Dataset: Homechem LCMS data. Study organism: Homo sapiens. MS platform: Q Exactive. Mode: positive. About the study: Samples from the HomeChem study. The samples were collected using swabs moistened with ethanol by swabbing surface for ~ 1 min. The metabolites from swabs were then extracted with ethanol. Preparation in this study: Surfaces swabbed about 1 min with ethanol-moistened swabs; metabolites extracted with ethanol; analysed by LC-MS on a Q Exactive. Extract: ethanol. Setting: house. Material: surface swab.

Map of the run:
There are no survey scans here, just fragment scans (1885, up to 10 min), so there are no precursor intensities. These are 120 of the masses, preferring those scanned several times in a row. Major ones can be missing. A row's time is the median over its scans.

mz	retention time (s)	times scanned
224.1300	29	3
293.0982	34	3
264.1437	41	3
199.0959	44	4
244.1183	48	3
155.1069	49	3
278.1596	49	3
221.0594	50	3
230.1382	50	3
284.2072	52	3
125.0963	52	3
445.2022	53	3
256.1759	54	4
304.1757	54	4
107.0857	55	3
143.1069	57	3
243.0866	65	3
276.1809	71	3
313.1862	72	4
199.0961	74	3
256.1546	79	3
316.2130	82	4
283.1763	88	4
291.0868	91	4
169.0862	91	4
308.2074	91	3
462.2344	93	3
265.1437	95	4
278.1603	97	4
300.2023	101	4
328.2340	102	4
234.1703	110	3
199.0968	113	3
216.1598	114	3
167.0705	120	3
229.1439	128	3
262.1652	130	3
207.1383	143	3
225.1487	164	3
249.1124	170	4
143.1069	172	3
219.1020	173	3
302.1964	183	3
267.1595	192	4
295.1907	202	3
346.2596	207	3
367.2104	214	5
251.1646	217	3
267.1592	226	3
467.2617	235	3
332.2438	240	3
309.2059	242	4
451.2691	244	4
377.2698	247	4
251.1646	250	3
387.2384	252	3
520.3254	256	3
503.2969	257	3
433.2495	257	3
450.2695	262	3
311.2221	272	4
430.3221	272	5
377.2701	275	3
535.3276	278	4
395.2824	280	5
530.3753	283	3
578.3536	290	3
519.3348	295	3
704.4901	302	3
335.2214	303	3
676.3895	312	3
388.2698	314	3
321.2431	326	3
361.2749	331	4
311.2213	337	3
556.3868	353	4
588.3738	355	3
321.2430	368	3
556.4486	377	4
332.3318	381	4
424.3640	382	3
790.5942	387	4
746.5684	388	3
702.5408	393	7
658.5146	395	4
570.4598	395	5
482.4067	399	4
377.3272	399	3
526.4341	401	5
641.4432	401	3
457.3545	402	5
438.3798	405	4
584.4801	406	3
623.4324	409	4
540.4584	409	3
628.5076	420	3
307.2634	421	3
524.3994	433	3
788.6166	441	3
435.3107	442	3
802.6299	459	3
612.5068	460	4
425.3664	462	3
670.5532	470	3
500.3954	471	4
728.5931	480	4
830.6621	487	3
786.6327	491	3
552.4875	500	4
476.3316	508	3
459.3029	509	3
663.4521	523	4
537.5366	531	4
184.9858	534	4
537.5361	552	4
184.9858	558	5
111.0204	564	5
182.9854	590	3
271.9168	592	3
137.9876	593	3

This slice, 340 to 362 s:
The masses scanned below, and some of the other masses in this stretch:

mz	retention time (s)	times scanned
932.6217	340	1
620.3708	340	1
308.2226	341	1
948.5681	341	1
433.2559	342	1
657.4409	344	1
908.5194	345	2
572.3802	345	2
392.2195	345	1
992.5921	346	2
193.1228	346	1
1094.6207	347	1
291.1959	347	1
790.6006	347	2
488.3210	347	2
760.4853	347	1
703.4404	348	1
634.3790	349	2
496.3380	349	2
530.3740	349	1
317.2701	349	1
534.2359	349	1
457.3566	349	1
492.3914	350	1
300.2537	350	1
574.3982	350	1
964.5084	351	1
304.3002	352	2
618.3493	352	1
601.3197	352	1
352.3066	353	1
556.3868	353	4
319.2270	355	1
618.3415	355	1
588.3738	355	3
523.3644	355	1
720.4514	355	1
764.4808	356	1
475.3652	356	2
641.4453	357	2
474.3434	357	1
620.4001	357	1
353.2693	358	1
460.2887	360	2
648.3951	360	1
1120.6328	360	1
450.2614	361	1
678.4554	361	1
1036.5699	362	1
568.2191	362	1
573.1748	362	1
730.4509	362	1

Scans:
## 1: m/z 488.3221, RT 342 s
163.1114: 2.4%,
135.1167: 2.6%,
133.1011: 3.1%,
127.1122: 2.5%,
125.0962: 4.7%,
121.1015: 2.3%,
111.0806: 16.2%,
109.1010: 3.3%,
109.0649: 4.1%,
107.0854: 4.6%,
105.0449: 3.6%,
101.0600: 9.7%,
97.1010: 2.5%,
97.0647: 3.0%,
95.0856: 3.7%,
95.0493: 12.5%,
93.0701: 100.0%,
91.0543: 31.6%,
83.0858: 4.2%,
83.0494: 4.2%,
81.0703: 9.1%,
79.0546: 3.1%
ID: Ion formula probably C25H46NO8+. Another ion of the same compound would help confirm this. Estimated probability 0.57.

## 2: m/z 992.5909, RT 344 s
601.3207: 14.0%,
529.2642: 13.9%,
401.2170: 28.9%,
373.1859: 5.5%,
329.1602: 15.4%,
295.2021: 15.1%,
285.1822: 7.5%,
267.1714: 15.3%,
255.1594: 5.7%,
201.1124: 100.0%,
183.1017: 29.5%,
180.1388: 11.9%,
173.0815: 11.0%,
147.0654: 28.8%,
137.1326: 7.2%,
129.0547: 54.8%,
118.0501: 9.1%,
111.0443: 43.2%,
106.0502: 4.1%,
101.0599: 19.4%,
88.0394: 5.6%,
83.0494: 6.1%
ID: By mass alone: 147.0654 C6H11O4+, 129.0547 C6H9O3+, 118.0501 C4H8NO3+, 111.0443 C6H7O2+, 101.0599 C5H9O2+.

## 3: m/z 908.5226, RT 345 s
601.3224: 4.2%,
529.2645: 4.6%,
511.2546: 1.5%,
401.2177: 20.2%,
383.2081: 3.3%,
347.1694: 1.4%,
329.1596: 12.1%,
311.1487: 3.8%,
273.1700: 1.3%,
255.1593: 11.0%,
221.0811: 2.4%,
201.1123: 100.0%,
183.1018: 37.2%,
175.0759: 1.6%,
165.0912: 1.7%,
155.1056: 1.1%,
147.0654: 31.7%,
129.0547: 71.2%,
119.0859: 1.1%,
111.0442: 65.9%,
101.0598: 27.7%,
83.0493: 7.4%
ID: Ion C44H78NO18+, likely [M+NH4]+ of C44H74O18; structure open. Estimated probability 0.75.

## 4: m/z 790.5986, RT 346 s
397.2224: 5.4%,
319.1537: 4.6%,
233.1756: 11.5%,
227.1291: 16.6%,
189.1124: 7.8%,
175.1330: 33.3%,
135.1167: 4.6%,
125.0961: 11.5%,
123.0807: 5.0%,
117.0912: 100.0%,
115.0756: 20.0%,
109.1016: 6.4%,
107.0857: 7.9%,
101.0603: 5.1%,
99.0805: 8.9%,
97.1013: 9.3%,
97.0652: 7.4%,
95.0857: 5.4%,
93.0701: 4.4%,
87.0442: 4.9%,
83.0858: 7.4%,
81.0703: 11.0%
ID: By mass alone: 125.0961 C8H13O+, 117.0912 C6H13O2+, 115.0756 C6H11O2+, 97.1013 C7H13+, 81.0703 C6H9+.

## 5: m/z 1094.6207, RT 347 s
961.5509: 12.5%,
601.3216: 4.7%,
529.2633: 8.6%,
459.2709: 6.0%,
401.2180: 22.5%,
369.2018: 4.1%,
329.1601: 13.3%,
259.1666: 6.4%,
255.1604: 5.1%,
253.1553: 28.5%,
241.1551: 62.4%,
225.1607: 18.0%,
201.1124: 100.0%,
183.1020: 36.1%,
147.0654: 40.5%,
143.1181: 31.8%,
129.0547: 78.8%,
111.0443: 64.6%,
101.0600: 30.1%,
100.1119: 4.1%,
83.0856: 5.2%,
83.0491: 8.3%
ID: By mass alone: 147.0654 C6H11O4+, 143.1181 C7H15N2O+, 129.0547 C6H9O3+, 111.0443 C6H7O2+, 101.0600 C5H9O2+.

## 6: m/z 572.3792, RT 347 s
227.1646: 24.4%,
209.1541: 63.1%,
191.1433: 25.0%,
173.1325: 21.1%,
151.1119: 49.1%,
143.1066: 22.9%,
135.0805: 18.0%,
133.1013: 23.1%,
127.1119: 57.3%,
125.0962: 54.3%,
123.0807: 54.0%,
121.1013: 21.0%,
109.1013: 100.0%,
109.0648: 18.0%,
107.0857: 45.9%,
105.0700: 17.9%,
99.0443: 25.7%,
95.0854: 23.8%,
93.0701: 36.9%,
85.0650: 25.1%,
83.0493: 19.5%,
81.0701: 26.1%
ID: Ion C30H54NO9+, likely [M+NH4]+ of C30H50O9; structure open. This scan alone may not settle the call. Estimated probability 0.74.

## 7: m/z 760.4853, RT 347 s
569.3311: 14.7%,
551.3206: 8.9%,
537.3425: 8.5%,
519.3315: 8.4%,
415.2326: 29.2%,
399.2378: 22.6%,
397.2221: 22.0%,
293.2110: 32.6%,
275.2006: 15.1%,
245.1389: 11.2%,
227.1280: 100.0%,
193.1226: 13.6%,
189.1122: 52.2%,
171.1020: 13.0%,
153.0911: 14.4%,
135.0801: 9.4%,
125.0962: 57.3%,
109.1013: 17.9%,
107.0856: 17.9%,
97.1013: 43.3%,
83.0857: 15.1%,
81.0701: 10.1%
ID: Ion C39H70NO13+, likely [M+NH4]+ of C39H66O13; structure open. Estimated probability 0.88.

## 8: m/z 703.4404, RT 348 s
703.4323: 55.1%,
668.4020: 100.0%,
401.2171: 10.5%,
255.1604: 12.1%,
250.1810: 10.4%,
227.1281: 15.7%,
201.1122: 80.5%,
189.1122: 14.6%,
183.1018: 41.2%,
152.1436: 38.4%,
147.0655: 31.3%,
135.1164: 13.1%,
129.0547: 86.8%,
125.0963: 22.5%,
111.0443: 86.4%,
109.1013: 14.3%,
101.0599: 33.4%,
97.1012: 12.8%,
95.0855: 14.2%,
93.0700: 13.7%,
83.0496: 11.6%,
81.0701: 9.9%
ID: Precursor loses H2O + NH3 to 668.4020. By mass alone: 152.1436 C10H18N+, 147.0655 C6H11O4+, 129.0547 C6H9O3+, 111.0443 C6H7O2+, 101.0599 C5H9O2+.

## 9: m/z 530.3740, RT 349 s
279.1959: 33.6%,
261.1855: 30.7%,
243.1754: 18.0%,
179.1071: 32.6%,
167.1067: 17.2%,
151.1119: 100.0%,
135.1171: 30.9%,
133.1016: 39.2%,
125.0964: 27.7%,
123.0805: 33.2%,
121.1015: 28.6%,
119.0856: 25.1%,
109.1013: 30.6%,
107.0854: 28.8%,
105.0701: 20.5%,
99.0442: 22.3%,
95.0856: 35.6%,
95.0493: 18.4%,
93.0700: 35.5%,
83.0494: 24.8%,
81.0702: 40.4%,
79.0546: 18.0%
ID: By mass alone: 151.1119 C10H15O+, 133.1016 C10H13+, 95.0856 C7H11+, 93.0700 C7H9+, 81.0702 C6H9+.

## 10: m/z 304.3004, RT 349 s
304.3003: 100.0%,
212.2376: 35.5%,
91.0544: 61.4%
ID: [M]+ of C21H38N: Benzododecinium, CCCCCCCCCCCC[N+](C)(C)Cc1ccccc1, or an isomer much like it. Estimated probability 0.97.

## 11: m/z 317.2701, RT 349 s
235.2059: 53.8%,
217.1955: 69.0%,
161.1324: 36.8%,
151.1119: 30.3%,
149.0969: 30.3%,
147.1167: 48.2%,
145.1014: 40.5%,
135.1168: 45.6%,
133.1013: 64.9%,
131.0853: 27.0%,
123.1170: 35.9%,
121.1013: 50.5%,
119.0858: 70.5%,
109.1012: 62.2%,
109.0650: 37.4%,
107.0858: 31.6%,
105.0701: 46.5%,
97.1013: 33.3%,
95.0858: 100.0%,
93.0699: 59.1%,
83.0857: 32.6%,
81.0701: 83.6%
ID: Ion formula probably C18H37O4+. This scan alone may not settle the call. Estimated probability 0.80.

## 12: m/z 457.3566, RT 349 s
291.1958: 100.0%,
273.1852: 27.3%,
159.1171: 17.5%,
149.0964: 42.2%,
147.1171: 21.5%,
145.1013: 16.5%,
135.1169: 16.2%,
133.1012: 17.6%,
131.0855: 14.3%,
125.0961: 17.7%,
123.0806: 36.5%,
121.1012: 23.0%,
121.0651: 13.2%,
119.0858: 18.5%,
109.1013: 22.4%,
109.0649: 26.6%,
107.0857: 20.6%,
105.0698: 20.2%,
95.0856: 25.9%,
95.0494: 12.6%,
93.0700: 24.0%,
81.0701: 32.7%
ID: By mass alone: 149.0964 C10H13O+, 123.0806 C8H11O+, 109.0649 C7H9O+, 95.0856 C7H11+, 81.0701 C6H9+.

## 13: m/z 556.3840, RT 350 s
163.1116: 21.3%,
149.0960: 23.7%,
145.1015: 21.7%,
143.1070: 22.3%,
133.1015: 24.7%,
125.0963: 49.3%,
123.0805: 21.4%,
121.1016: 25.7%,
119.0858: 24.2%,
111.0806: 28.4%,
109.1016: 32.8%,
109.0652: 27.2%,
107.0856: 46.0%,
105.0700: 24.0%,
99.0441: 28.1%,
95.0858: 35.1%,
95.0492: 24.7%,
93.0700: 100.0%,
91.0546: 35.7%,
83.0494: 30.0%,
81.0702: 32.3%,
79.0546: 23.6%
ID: Ion C30H54NO8+, likely [M+NH4]+ of C30H50O8; structure open. Another ion of the same compound would help confirm this. Estimated probability 0.72.

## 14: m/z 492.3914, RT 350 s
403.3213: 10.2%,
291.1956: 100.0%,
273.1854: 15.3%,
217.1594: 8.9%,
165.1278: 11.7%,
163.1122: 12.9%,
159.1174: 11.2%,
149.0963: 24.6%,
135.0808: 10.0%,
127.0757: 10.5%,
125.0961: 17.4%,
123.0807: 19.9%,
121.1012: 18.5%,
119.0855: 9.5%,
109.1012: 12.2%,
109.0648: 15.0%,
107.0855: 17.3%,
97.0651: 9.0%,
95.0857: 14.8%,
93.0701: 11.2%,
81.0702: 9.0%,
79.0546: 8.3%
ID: By mass alone: 149.0963 C10H13O+, 125.0961 C8H13O+, 123.0807 C8H11O+, 121.1012 C9H13+, 107.0855 C8H11+.

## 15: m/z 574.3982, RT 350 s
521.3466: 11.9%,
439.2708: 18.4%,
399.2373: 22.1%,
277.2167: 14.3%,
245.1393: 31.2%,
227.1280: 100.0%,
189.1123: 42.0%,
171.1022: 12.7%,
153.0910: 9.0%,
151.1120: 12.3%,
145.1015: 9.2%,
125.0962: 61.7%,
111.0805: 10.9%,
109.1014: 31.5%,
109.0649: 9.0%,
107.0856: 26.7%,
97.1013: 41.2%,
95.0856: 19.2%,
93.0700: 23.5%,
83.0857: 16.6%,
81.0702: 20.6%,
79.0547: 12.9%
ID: By mass alone: 125.0962 C8H13O+, 109.1014 C8H13+, 107.0856 C8H11+, 97.1013 C7H13+, 93.0700 C7H9+.

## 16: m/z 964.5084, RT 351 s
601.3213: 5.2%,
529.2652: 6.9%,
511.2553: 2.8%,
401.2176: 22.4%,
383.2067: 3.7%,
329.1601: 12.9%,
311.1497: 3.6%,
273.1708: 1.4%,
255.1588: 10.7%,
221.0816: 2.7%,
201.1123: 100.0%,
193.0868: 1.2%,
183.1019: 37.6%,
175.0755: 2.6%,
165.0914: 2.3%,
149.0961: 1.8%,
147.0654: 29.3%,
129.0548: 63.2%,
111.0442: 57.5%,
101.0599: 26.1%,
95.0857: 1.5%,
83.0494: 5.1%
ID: Ion C46H78NO20+, likely [M+NH4]+ of C46H74O20; structure open. Estimated probability 0.88. Likely class: Carboxylic acids and derivatives.
Chance of each structure for C46H74O20 [M+NH4]+: O=C(O)CCCCC(=O)OCCCCOC(=O)CCCCC(=O)OCCCCOC(=O)CCCCC(=O)OCCCCOC(=O)CCCCC(=O)OCCCCOC(=O)CCCCC(=O)O (in silico) 15%; CCC(COC(=O)CCCCC(=O)O)OC(=O)CCCCC(=O)OCC(CC)OC(=O)CCCCC(=O)OC(CC)COC(=O)CCCCC(=O)OC(CC)COC(=O)CCCCC(=O)O (in silico) 3%; other 82%

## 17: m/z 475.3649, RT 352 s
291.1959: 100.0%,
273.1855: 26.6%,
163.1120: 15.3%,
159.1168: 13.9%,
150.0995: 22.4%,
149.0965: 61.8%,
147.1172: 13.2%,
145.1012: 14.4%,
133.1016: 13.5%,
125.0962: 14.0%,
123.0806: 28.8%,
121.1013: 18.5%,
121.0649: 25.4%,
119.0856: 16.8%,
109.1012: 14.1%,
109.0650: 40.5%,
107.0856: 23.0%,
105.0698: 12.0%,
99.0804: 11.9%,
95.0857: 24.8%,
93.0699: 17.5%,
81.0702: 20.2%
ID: Formula candidates: C27H47N4O3+ 0.50. By mass alone: 149.0965 C10H13O+, 123.0806 C8H11O+, 121.0649 C8H9O+, 109.0650 C7H9O+, 95.0857 C7H11+.

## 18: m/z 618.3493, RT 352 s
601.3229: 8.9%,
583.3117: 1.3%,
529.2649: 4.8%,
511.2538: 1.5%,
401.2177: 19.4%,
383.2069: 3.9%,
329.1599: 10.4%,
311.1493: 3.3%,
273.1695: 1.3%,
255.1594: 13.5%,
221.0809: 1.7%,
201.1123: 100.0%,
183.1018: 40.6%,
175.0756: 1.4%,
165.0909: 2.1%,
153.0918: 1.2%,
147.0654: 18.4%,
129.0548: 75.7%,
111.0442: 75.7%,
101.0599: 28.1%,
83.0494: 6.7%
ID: [M+NH4]+ of C30H48O12, probably (AA-BD)3 cyclic, O=C1CCCCC(=O)OCCCCOC(=O)CCCCC(=O)OCCCCOC(=O)CCCCC(=O)OCCCCO1. Estimated probability 0.82.
Chance of each structure for C30H48O12 [M+NH4]+: (AA-BD)3 cyclic, O=C1CCCCC(=O)OCCCCOC(=O)CCCCC(=O)OCCCCOC(=O)CCCCC(=O)OCCCCO1 82%; other 18%

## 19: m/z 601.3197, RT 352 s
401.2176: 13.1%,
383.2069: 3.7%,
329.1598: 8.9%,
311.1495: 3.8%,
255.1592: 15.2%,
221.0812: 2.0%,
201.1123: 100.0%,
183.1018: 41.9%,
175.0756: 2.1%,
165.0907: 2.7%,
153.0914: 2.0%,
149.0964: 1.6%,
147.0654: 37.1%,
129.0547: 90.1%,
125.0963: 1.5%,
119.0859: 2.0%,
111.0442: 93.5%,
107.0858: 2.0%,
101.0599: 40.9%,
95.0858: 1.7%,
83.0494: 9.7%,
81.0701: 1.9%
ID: [M+H]+ of C30H48O12, probably (AA-BD)3 cyclic, O=C1CCCCC(=O)OCCCCOC(=O)CCCCC(=O)OCCCCOC(=O)CCCCC(=O)OCCCCO1. Estimated probability 0.81.
Chance of each structure for C30H48O12 [M+H]+: (AA-BD)3 cyclic, O=C1CCCCC(=O)OCCCCOC(=O)CCCCC(=O)OCCCCOC(=O)CCCCC(=O)OCCCCO1 81%; other 19%

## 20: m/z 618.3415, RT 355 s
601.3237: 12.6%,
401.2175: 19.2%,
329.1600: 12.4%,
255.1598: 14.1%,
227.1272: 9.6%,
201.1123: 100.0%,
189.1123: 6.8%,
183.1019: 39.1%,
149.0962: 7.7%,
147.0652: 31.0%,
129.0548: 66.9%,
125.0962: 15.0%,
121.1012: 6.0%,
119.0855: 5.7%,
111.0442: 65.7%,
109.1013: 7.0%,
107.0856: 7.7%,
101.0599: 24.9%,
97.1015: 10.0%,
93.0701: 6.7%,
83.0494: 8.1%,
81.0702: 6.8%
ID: Formula candidates: C30H53NO10P+ 0.58. Top candidate: [M+H]+ of C30H52NO10P. By mass alone: 129.0548 C6H9O3+, 125.0962 C8H13O+, 111.0442 C6H7O2+, 101.0599 C5H9O2+, 97.1015 C7H13+.

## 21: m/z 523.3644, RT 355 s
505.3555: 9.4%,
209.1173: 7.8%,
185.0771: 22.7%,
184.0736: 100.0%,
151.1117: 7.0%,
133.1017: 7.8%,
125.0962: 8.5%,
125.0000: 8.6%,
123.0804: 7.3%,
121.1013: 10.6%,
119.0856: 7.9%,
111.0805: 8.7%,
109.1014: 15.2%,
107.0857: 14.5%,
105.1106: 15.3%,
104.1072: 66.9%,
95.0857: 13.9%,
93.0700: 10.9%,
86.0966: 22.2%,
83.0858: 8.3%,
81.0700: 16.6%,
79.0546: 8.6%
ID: By mass alone: 109.1014 C8H13+, 107.0857 C8H11+, 104.1072 C5H14NO+, 86.0966 C5H12N+, 81.0700 C6H9+. Possible markers: 104.1072 (choline).

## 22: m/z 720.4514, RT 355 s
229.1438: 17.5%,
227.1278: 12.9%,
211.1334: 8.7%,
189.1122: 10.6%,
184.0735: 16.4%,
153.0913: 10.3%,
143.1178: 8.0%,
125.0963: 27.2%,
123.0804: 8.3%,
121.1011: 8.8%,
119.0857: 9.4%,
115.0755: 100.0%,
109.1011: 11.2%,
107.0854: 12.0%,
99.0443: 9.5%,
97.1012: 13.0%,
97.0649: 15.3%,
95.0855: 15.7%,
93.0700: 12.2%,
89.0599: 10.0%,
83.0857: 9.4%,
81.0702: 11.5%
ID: Ion formula probably C36H66NO13+. Estimated probability 0.59.

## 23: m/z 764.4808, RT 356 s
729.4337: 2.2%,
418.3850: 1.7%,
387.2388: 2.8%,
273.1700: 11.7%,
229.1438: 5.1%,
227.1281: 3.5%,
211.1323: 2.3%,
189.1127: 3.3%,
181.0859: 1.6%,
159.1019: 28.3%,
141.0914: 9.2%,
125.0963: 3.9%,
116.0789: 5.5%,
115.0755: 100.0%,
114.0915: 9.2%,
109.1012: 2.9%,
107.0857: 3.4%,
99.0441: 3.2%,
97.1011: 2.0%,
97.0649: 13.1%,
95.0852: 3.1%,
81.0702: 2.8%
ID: By mass alone: 159.1019 C8H15O3+, 141.0914 C8H13O2+, 115.0755 C6H11O2+, 114.0915 C6H12NO+, 97.0649 C6H9O+.

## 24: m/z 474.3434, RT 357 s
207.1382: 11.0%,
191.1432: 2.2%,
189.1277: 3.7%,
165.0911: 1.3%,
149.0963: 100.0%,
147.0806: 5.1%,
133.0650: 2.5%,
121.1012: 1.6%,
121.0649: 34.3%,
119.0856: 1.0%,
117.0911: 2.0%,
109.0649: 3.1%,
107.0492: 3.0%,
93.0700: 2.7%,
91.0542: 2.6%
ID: Formula candidates: C25H48NO7+ 0.89. By mass alone: 149.0963 C10H13O+, 121.0649 C8H9O+.

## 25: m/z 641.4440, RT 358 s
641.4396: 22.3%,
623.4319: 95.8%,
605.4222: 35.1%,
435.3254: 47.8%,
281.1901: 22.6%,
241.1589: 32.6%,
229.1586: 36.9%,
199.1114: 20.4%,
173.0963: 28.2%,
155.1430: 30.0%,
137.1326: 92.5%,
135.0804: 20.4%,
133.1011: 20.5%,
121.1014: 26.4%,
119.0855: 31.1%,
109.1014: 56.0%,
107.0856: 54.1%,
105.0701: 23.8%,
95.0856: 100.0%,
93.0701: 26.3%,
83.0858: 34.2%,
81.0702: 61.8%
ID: Ion formula probably C39H61O7+. Another ion of the same compound would help confirm this. Estimated probability 0.78.

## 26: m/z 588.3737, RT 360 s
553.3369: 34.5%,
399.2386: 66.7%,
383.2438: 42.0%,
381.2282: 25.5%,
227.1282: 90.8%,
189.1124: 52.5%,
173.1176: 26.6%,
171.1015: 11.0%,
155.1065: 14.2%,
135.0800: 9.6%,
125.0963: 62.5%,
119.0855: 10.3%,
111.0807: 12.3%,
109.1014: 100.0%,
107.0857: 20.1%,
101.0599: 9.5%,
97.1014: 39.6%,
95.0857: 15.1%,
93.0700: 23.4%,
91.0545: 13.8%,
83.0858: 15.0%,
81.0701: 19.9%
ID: Ion formula probably C30H54NO10+.

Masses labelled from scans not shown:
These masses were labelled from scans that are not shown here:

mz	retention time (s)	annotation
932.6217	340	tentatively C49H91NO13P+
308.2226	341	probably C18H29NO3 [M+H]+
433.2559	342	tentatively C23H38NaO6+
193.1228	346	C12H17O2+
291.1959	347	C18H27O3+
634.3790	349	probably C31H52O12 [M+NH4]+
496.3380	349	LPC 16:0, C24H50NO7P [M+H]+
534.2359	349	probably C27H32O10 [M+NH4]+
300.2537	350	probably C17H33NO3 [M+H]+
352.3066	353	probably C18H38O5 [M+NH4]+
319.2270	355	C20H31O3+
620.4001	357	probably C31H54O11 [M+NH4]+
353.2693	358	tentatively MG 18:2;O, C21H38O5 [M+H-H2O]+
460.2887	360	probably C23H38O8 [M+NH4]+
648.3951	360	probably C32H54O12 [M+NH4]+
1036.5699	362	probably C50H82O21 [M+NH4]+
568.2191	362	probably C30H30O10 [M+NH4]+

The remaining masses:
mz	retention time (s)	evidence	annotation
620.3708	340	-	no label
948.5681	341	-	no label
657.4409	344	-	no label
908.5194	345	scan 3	probably C44H74O18 [M+NH4]+
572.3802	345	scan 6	probably C30H50O9 [M+NH4]+
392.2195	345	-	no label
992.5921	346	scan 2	no label
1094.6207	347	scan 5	no label
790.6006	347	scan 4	no label
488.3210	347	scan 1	tentatively C25H46NO8+
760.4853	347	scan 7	probably C39H66O13 [M+NH4]+
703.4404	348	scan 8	no label
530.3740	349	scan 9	no label
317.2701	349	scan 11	tentatively C18H37O4+
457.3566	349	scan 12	no label
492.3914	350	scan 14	no label
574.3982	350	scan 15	no label
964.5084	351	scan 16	probably C46H74O20 [M+NH4]+
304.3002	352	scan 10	Benzododecinium or an isomer, C21H38N [M]+, usually a lab contaminant
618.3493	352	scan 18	likely (AA-BD)3 cyclic, C30H48O12 [M+NH4]+, usually a lab contaminant
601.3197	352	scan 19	likely (AA-BD)3 cyclic, C30H48O12 [M+H]+, usually a lab contaminant
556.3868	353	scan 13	probably C30H50O8 [M+NH4]+
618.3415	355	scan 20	no label
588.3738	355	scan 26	tentatively C30H54NO10+
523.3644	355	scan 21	no label
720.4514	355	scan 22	tentatively C36H66NO13+
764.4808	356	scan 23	no label
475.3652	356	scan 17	no label
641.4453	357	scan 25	tentatively C39H61O7+
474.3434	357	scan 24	no label
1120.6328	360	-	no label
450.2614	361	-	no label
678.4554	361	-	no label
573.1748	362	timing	probably [M+Na]+ of the molecule that gives 568.2191 (C30H30O10)
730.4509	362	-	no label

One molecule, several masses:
- At 362 s, 2 masses probably come from one molecule, C30H30O10: 568.2191 [M+NH4]+ and 573.1748 [M+Na]+.